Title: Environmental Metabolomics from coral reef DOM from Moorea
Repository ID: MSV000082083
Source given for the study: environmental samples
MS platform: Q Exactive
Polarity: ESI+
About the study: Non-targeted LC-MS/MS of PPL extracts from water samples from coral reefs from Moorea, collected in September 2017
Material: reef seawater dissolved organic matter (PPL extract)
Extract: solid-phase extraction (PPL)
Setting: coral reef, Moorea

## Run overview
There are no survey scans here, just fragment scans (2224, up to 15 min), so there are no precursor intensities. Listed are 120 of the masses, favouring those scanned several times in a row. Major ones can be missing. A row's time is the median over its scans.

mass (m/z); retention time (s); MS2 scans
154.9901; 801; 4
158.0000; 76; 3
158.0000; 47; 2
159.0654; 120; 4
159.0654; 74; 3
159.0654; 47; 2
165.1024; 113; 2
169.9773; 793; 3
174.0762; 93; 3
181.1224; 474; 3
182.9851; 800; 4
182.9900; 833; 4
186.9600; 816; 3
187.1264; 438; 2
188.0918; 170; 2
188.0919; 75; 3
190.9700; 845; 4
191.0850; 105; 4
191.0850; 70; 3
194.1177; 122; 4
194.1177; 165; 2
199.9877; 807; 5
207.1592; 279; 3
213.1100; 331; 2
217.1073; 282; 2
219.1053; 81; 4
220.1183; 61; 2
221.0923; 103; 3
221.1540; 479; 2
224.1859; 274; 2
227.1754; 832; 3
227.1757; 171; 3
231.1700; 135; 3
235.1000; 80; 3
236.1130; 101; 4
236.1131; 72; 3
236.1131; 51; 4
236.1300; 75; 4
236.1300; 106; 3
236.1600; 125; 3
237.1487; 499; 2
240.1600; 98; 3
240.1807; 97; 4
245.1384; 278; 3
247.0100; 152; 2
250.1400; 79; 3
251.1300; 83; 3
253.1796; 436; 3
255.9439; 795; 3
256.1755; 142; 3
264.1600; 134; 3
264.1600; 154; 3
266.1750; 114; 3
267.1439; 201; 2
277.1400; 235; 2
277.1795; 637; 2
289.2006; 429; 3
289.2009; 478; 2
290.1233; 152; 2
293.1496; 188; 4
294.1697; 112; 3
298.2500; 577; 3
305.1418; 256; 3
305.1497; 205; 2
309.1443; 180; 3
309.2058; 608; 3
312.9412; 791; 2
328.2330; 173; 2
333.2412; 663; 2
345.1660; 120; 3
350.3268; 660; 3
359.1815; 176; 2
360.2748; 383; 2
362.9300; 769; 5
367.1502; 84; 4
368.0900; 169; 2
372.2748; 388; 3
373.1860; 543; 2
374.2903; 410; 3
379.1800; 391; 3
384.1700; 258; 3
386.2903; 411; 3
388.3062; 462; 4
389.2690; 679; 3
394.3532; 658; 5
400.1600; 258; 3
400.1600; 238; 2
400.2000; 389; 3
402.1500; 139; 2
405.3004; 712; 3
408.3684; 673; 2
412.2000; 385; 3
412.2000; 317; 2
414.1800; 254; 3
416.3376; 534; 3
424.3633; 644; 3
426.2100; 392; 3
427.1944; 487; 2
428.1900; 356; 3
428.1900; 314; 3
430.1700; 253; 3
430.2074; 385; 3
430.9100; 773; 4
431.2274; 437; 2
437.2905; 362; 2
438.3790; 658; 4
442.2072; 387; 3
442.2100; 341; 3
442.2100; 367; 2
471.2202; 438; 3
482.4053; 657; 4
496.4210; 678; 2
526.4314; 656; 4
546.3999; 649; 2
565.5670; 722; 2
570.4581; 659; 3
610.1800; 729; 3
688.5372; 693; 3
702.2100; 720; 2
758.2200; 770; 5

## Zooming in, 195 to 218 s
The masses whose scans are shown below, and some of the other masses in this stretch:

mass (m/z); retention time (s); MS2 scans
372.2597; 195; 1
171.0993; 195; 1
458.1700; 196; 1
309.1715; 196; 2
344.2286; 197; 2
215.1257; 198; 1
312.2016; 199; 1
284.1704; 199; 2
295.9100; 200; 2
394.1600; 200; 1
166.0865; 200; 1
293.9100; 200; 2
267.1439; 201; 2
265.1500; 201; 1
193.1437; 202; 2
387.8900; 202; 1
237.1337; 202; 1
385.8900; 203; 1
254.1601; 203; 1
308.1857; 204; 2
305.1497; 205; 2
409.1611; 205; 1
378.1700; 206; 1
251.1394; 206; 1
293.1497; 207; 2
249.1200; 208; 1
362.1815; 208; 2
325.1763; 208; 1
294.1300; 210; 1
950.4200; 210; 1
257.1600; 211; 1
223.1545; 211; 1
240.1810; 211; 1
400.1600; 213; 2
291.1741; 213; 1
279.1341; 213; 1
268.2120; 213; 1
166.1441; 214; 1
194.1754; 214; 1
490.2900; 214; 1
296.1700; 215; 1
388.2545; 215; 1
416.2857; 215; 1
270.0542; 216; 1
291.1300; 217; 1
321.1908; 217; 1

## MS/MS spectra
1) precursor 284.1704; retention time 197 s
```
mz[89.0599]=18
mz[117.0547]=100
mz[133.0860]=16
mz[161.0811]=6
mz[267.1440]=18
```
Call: [M+NH4]+ of C11H22O7; best candidate, uncertain: COC(=O)COCCOCCOCCOCCO. (p = 0.69).
Structure candidates for C11H22O7 [M+NH4]+, most likely first:
  COC(=O)COCCOCCOCCOCCO, p=0.69
  not listed, p=0.31
Peaks:
  89.0599 C4H9O2+
  117.0547 C5H9O3+
  133.0860 C6H13O3+
  267.1440 C11H23O7+ (NH3 lost)

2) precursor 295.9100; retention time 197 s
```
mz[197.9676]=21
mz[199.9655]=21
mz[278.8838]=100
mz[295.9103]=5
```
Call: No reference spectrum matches. No confident formula. Neutral losses: NH3 to 278.8838.

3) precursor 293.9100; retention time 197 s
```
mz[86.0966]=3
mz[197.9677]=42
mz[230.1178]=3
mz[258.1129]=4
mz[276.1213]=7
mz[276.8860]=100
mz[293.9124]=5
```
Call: Ion formula probably C8H10Br2NO+. (p = 0.78).
Peaks:
  197.9677 C8H7BrO+•
  276.8860 C8H7Br2O+ (NH3 lost)
  293.9124 precursor

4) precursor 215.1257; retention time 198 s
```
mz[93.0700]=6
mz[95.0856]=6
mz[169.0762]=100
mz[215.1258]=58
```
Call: Composition C9H20NaO4+; not identified further. This ion alone may not settle the call.

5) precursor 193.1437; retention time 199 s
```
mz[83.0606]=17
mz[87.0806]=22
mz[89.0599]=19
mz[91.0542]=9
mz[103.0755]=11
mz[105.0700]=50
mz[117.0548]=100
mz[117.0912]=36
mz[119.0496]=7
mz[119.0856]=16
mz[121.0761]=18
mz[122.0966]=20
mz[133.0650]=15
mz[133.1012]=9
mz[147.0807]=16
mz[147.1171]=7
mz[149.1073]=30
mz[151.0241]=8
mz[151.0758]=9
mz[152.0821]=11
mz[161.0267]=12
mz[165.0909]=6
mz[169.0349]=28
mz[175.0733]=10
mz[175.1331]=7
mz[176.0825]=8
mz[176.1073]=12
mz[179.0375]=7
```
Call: Composition C9H21O4+; not identified further. This scan alone may not settle the call.

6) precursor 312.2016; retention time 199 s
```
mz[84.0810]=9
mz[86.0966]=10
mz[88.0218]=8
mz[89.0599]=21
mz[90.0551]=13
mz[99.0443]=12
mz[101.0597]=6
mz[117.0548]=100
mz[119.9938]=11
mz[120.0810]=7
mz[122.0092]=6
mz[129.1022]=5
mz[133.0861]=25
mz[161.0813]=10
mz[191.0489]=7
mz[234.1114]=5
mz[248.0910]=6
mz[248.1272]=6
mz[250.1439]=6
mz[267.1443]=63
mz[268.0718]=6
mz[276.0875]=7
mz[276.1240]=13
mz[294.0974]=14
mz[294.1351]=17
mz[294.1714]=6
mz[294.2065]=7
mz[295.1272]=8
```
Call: C13H30NO7+; most likely C13H26O7 as [M+NH4]+. No structure assigned. (p = 0.75).
Peaks:
  89.0599 C4H9O2+
  99.0443 C5H7O2+
  101.0597 C5H9O2+
  117.0548 C5H9O3+
  133.0861 C6H13O3+
  161.0813 C7H13O4+
  267.1443 C11H23O7+ (C2H7N lost)

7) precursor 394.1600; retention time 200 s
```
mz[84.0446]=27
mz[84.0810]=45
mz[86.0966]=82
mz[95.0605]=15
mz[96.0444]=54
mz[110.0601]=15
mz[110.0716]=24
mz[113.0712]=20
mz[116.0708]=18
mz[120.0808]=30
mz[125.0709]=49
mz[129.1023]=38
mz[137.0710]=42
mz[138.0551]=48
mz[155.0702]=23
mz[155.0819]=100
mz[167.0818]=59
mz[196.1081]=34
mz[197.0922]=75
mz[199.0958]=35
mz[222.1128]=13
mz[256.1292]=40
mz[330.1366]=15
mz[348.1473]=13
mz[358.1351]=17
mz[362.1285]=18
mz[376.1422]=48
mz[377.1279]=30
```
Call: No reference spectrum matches. No confident formula. Fragments with one fitting formula: 167.0818 C8H11N2O2+, 155.0819 C7H11N2O2+, 155.0702 C8H11O3+, 138.0551 C7H8NO2+, 137.0710 C7H9N2O+, 129.1023 C6H13N2O+, 125.0709 C6H9N2O+, 120.0808 C8H10N+, 116.0708 C5H10NO2+, 113.0712 C5H9N2O+, 110.0716 C5H8N3+, 110.0601 C6H8NO+, 96.0444 C5H6NO+, 95.0605 C5H7N2+, 86.0966 C5H12N+, 84.0810 C5H10N+, 84.0446 C4H6NO+. Often a marker: 120.0808 (phenylalanine immonium), 110.0716 (histidine immonium), 86.0966 (leucine or isoleucine immonium); isomers are possible.

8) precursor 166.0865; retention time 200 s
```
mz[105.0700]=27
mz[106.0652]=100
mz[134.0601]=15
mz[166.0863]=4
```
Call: C9H12NO2+; most likely C9H11NO2 as [M+H]+. No structure assigned. (p = 0.93).
Peaks:
  105.0700 C8H9+ (CH3NO2 lost)
  106.0652 C7H8N+ (C2H4O2 lost)
  134.0601 C8H8NO+ (CH4O lost)
  166.0863 precursor

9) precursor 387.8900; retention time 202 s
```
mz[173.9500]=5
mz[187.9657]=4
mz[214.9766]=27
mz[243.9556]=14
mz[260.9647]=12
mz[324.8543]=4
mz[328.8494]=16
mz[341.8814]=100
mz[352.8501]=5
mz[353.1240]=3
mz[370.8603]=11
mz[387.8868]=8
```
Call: Likely inorganic or metal-containing ion. (p = 0.80)

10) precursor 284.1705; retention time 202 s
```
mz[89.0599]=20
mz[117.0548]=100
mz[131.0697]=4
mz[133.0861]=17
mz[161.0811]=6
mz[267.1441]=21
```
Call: [M+NH4]+ of C11H22O7; best candidate, uncertain: COC(=O)COCCOCCOCCOCCO. (p = 0.69).
Structure candidates for C11H22O7 [M+NH4]+, most likely first:
  COC(=O)COCCOCCOCCOCCO, p=0.69
  not listed, p=0.31
Peaks:
  89.0599 C4H9O2+
  117.0548 C5H9O3+
  133.0861 C6H13O3+
  267.1441 C11H23O7+ (NH3 lost)

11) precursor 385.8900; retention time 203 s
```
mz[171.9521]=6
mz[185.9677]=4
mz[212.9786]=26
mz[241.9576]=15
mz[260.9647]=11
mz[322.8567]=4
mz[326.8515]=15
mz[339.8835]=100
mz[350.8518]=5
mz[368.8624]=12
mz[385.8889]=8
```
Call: Likely inorganic or metal-containing ion. (p = 0.80)

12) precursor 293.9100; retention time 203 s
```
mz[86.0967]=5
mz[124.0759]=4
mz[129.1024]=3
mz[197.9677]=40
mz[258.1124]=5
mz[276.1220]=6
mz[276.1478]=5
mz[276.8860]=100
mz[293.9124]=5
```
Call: Ion formula probably C8H10Br2NO+. (p = 0.78).
Peaks:
  124.0759 C7H10NO+
  197.9677 C8H7BrO+•
  276.8860 C8H7Br2O+ (NH3 lost)
  293.9124 precursor

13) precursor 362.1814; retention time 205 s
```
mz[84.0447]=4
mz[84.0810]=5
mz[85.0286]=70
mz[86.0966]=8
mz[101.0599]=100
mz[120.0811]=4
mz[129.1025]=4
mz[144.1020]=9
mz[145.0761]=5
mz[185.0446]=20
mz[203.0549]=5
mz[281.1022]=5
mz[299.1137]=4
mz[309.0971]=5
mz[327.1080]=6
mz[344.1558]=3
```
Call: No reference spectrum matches. Ranked ion formulas (unconfirmed): C16H28NO8+, score 0.73. If C16H28NO8+: assigned ions: 281.1022 C14H17O6+, 203.0549 C8H11O6+, 185.0446 C8H9O5+, 101.0599 C5H9O2+, 85.0286 C4H5O2+.

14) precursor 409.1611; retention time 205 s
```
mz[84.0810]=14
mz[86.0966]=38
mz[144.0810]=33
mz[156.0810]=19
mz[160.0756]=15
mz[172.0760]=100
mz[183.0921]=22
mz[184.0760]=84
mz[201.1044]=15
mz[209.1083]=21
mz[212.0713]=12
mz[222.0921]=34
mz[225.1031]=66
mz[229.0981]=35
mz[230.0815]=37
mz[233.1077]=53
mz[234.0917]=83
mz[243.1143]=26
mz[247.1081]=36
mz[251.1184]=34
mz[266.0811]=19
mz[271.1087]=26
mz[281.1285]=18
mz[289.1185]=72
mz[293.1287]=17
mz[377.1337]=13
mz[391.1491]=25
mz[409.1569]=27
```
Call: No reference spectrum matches. Ranked ion formulas (unconfirmed): C19H25N2O8+, score 0.86. If right, neutral C19H24N2O8, [M+H]+. If C19H25N2O8+: assigned product ions: 391.1491 C19H23N2O7+, 377.1337 C18H21N2O7+, 293.1287 C18H17N2O2+, 289.1185 C15H17N2O4+, 281.1285 C17H17N2O2+, 271.1087 C15H15N2O3+, 266.0811 C16H12NO3+, 251.1184 C16H15N2O+, 247.1081 C13H15N2O3+, 234.0917 C16H12NO+, 233.1077 C16H13N2+, 230.0815 C13H12NO3+, 229.0981 C13H13N2O2+, 225.1031 C14H13N2O+, 222.0921 C15H12NO+, 212.0713 C13H10NO2+, 209.1083 C14H13N2+, 184.0760 C12H10NO+, 183.0921 C12H11N2+, 172.0760 C11H10NO+, 160.0756 C10H10NO+, 156.0810 C11H10N+, 144.0810 C10H10N+, 86.0966 C5H12N+, 84.0810 C5H10N+. Neutral losses: C6H10O5 to 247.1081, C6H12O6 to 229.0981.

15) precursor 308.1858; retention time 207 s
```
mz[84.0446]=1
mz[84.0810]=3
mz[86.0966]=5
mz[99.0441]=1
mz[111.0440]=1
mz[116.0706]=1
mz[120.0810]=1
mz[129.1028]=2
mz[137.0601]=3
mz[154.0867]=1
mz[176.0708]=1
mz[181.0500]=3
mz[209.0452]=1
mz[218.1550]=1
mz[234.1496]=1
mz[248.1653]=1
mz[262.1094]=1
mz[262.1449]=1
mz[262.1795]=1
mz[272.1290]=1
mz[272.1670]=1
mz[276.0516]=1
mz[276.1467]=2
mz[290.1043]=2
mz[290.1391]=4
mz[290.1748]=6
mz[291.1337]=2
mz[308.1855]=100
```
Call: C17H26NO4+; most likely C17H25NO4 as [M+H]+. No structure assigned. (p = 0.72).
Peaks:
  84.0446 C4H6NO+
  84.0810 C5H10N+
  86.0966 C5H12N+
  99.0441 C5H7O2+
  111.0440 C6H7O2+
  116.0706 C5H10NO2+
  120.0810 C8H10N+
  137.0601 C8H9O2+
  154.0867 C8H12NO2+
  176.0708 C10H10NO2+
  181.0500 C9H9O4+
  218.1550 C14H20NO+ (C3H6O3 lost)
  234.1496 C14H20NO2+ (C3H6O2 lost)
  248.1653 C15H22NO2+ (C2H4O2 lost)
  262.1449 C15H20NO3+ (C2H6O lost)
  262.1795 C16H24NO2+ (CH2O2 lost)
  290.1748 C17H24NO3+ (H2O lost)
  308.1855 precursor

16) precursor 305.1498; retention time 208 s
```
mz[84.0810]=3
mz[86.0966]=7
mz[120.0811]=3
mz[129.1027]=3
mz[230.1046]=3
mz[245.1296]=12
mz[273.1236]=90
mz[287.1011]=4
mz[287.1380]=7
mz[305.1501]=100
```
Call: C16H21N2O4+; most likely C16H20N2O4 as [M+H]+. No structure assigned. (p = 0.89).
Structure candidates for C16H20N2O4 [M+H]+, most likely first:
  Tomaymycin, CC=C1CC2C(OC)Nc3cc(O)c(OC)cc3C(=O)N2C1, p=0.39
  not listed, p=0.61
Peaks:
  86.0966 C5H12N+
  245.1296 C14H17N2O2+ (C2H4O2 lost)
  273.1236 C15H17N2O3+ (CH4O lost)
  305.1501 precursor

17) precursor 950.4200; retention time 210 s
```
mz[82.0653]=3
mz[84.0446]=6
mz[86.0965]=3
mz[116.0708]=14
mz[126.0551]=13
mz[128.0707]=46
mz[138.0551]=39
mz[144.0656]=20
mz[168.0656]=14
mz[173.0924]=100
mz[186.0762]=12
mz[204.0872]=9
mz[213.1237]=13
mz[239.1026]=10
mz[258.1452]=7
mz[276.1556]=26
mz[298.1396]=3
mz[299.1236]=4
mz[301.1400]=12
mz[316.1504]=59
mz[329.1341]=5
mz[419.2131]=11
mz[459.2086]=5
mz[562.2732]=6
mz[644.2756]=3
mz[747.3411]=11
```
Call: C39H64N7O20+; most likely C39H63N7O20 as [M+H]+. No structure assigned. (p = 0.99).
Peaks:
  84.0446 C4H6NO+
  116.0708 C5H10NO2+
  126.0551 C6H8NO2+
  128.0707 C6H10NO2+
  138.0551 C7H8NO2+
  144.0656 C6H10NO3+
  168.0656 C8H10NO3+
  173.0924 C7H13N2O3+
  186.0762 C8H12NO4+
  213.1237 C10H17N2O3+
  239.1026 C11H15N2O4+
  258.1452 C11H20N3O4+
  276.1556 C11H22N3O5+
  316.1504 C13H22N3O6+
  329.1341 C14H21N2O7+
  562.2732 C23H40N5O11+
  747.3411 C31H51N6O15+

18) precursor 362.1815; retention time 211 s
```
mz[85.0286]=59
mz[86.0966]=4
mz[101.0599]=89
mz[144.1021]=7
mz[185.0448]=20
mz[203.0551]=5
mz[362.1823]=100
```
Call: Ion formula probably C16H28NO8+. (p = 0.56).
Peaks:
  85.0286 C4H5O2+
  86.0966 C5H12N+
  101.0599 C5H9O2+
  144.1021 C7H14NO2+
  185.0448 C8H9O5+
  203.0551 C8H11O6+
  362.1823 precursor

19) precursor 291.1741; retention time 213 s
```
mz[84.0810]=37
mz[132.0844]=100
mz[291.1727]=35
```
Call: C13H27N2O3S+; most likely C13H26N2O3S as [M+H]+. No structure assigned. (p = 0.99).
Peaks:
  84.0810 C5H10N+
  132.0844 C6H14NS+
  291.1727 precursor

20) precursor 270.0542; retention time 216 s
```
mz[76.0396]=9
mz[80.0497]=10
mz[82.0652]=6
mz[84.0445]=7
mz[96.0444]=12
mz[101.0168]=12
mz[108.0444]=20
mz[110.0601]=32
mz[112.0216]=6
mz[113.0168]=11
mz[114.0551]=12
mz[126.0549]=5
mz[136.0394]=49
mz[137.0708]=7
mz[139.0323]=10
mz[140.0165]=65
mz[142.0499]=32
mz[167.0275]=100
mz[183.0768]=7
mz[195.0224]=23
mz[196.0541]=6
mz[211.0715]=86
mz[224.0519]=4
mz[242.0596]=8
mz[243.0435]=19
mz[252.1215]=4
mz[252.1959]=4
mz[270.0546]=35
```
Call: C10H12N3O4S+; most likely C10H11N3O4S as [M+H]+. No structure assigned. (p = 0.72). Likely class: Carboxylic acids and derivatives.
Peaks:
  76.0396 C2H6NO2+
  80.0497 C5H6N+
  82.0652 C5H8N+
  84.0445 C4H6NO+
  96.0444 C5H6NO+
  101.0168 C3H5N2S+
  108.0444 C6H6NO+
  110.0601 C6H8NO+
  112.0216 C5H6NS+
  113.0168 C4H5N2S+
  114.0551 C5H8NO2+
  126.0549 C6H8NO2+
  136.0394 C7H6NO2+
  137.0708 C7H9N2O+
  139.0323 C6H7N2S+
  140.0165 C6H6NOS+
  142.0499 C6H8NO3+
  167.0275 C7H7N2OS+
  183.0768 C8H11N2O3+ (C2HNOS lost)
  195.0224 C8H7N2O2S+ (C2H5NO2 lost)
  196.0541 C8H10N3OS+ (C2H2O3 lost)
  211.0715 C9H11N2O4+ (CHNS lost)
  242.0596 C9H12N3O3S+ (CO lost)
  243.0435 C9H11N2O4S+ (HCN lost)
  270.0546 precursor

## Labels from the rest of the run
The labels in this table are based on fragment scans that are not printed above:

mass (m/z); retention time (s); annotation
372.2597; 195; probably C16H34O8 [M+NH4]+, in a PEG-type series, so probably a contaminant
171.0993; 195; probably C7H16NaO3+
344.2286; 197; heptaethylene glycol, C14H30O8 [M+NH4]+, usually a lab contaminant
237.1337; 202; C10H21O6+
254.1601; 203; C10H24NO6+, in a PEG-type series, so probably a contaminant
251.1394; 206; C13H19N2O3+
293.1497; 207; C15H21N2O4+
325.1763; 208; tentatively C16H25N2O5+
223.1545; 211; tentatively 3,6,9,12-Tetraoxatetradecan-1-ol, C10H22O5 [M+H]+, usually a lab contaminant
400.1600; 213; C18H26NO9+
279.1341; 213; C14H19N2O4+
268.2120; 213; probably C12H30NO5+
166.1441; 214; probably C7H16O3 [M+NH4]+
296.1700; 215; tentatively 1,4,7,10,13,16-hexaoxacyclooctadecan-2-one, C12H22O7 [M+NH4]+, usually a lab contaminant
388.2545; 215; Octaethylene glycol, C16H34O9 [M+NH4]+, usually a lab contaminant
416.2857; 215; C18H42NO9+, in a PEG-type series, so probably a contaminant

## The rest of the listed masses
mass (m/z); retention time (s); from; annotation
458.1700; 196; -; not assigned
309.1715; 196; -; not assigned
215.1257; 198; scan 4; probably C9H20NaO4+
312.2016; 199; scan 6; probably C13H26O7 [M+NH4]+
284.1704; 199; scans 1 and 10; tentatively COC(=O)COCCOCCOCCOCCO, C11H22O7 [M+NH4]+, usually a lab contaminant
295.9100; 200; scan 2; not assigned
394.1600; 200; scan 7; not assigned
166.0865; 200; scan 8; probably C9H11NO2 [M+H]+
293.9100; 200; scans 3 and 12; tentatively C8H10Br2NO+
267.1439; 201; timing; probably [M+H]+ of the molecule that gives 284.1704 (tentatively COC(=O)COCCOCCOCCOCCO), usually a lab contaminant
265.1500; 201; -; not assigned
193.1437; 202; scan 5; probably C9H21O4+
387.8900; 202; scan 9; probably an inorganic or metal-containing ion
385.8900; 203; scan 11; probably an inorganic or metal-containing ion
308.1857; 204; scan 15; probably C17H25NO4 [M+H]+
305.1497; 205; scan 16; probably C16H20N2O4 [M+H]+
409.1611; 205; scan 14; not assigned
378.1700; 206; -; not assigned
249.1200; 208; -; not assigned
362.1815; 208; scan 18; tentatively C16H28NO8+
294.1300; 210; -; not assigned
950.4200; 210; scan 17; probably C39H63N7O20 [M+H]+
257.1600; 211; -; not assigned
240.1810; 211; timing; probably [M+NH4]+ of the molecule that gives 223.1545 (tentatively 3,6,9,12-Tetraoxatetradecan-1-ol), usually a lab contaminant
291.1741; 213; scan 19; probably C13H26N2O3S [M+H]+
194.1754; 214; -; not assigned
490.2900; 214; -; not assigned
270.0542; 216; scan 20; probably C10H11N3O4S [M+H]+
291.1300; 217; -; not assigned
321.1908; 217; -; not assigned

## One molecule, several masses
- At 199 s, 2 masses probably come from one molecule, tentatively COC(=O)COCCOCCOCCOCCO (C11H22O7), usually a lab contaminant: 284.1704 [M+NH4]+ and 267.1439 [M+H]+.
- At 211 s, 2 masses probably come from one molecule, tentatively 3,6,9,12-Tetraoxatetradecan-1-ol (C10H22O5), usually a lab contaminant: 223.1545 [M+H]+ and 240.1810 [M+NH4]+.